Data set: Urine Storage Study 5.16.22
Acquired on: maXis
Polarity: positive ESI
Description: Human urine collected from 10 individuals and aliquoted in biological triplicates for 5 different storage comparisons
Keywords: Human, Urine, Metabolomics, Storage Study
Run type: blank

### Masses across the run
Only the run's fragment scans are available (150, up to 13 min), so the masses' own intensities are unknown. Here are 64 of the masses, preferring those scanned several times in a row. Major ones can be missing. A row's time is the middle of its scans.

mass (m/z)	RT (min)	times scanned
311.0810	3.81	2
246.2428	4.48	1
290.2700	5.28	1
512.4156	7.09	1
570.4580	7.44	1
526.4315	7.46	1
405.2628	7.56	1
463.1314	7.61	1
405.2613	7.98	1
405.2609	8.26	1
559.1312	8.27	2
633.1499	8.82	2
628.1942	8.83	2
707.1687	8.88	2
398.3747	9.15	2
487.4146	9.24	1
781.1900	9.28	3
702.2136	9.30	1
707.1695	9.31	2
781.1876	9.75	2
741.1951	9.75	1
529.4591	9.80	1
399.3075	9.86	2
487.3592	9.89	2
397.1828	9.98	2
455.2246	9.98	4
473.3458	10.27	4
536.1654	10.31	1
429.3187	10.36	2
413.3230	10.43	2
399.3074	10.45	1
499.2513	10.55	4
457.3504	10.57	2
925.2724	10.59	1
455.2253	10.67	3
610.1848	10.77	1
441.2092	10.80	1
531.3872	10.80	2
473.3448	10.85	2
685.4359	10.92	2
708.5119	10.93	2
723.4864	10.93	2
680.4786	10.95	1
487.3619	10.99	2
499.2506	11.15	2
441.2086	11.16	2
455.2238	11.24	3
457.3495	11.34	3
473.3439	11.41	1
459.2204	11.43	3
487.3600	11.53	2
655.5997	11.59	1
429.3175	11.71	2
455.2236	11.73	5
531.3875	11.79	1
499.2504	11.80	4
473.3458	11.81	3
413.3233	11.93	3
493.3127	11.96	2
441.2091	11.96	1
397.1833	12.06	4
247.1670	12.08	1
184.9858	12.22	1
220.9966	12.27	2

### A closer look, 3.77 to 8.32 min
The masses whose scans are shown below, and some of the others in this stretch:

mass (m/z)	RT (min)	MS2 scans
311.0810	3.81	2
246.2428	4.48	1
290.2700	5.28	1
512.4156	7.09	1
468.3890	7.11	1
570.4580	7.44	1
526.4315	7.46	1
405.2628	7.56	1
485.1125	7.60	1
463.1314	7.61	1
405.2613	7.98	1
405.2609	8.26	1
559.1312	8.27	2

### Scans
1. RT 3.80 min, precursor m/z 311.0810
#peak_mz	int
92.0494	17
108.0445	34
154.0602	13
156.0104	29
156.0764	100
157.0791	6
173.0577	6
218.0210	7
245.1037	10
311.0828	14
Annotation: Likely Sulfadimethoxine, COc1cc(NS(=O)(=O)c2ccc(N)cc2)nc(OC)n1 (C12H14N4O4S, [M+H]+). (p = 0.79). Class: Benzene and substituted derivatives.
Candidates for C12H14N4O4S [M+H]+, with the chance of each:
0.79 Sulfadimethoxine, COc1cc(NS(=O)(=O)c2ccc(N)cc2)nc(OC)n1
0.09 sulphamoprine, COc1cc(OC)nc(NS(=O)(=O)c2ccc(N)cc2)n1
0.05 Sulfadoxine, COc1ncnc(NS(=O)(=O)c2ccc(N)cc2)c1OC
0.07 none of these
Peak formulas, by exact mass:
92.0494 C6H6N+ (*c1ccc(N)cc1)
108.0445 C6H6NO+
154.0602 C6H8N3O2+ (*Nc1cc(OC)nc(OC)n1)
156.0104 C6H6NO2S+ (*S(=O)(=O)c1ccc(N)cc1)
156.0764 C6H10N3O2+ (*Nc1cc(OC)nc(OC)n1)
218.0210 C6H8N3O4S+ (*S(=O)(=O)Nc1cc(OC)nc(OC)n1)
245.1037 C12H13N4O2+
311.0828 C12H15N4O4S+ (precursor)

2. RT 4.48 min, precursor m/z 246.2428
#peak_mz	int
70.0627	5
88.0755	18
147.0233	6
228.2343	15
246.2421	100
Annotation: Ion formula C14H32NO2+; adduct and structure open.

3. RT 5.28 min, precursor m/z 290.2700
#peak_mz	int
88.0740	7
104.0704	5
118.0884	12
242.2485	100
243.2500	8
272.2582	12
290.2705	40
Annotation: Ion C16H36NO3+, likely [M+H]+ of C16H35NO3; structure open. (p = 0.81). Class: Organonitrogen compounds.
Candidates for C16H35NO3 [M+H]+, with the chance of each:
0.46 N,N-bis(2-hydroxyethyl)dodecan-1-amine oxide, CCCCCCCCCCCC[N+]([O-])(CCO)CCO
0.54 none of these
Peak formulas, by exact mass:
88.0740 C4H10NO+
104.0704 C4H10NO2+
242.2485 C15H32NO+
272.2582 C16H34NO2+
290.2705 C16H36NO3+ (precursor)

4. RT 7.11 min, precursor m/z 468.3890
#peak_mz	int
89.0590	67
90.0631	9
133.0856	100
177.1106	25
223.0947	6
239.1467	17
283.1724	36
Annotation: Ion C24H54NO7+, likely [M+NH4]+ of C24H50O7; structure open. (p = 0.83). Class: Organooxygen compounds.
Candidates for C24H50O7 [M+NH4]+, with the chance of each:
0.38 Hexaethylene glycol monododecyl ether, CCCCCCCCCCCCOCCOCCOCCOCCOCCOCCO
0.05 CCCCCCCCCCC(C)OCCOCCOCCOCCOCCOCCO (in silico)
0.57 none of these
Peak formulas, by exact mass:
239.1467 C10H23O6+
283.1724 C12H27O7+

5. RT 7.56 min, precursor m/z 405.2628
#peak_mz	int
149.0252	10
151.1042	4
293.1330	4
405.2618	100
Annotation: Ion formula C22H38NaO5+; adduct and structure open. Another ion of the same compound would help confirm this.

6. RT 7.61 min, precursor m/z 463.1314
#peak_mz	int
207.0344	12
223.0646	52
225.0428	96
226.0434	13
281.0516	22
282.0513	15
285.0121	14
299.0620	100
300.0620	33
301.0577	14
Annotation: No formula scored well. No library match.

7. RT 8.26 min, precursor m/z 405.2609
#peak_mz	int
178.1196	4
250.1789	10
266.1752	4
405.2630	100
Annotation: [M+Na]+ of C22H38O5; best candidate, uncertain: Unoprostone, CCCCCCCC(=O)CCC1C(O)CC(O)C1CC=CCCCC(=O)O. A better scan would help confirm this. (p = 0.59).
Candidates for C22H38O5 [M+Na]+, with the chance of each:
0.59 Unoprostone, CCCCCCCC(=O)CCC1C(O)CC(O)C1CC=CCCCC(=O)O
0.07 14-F2-dihomo-IsoP, CCCCCC=CCC(O)C=CC1C(O)CC(O)C1CCCCCC(=O)O
0.34 none of these

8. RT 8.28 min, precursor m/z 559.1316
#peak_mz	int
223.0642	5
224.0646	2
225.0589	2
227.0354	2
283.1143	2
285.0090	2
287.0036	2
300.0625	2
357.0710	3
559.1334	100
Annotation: Reads as siloxane background ion. A better scan would help confirm this. (p = 0.93)

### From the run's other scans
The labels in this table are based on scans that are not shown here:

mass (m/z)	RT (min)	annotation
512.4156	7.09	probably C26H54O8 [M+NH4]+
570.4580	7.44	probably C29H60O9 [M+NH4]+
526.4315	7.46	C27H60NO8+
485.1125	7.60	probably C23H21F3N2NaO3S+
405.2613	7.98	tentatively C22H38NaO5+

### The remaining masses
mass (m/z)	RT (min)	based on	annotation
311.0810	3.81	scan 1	likely Sulfadimethoxine, C12H14N4O4S [M+H]+, often an added standard
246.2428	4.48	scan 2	probably C14H32NO2+
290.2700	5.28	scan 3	probably C16H35NO3 [M+H]+
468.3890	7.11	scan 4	probably C24H50O7 [M+NH4]+
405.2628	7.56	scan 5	probably C22H38NaO5+
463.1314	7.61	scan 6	unassigned
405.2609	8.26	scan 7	tentatively Unoprostone, C22H38O5 [M+Na]+
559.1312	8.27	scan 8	probably a siloxane background ion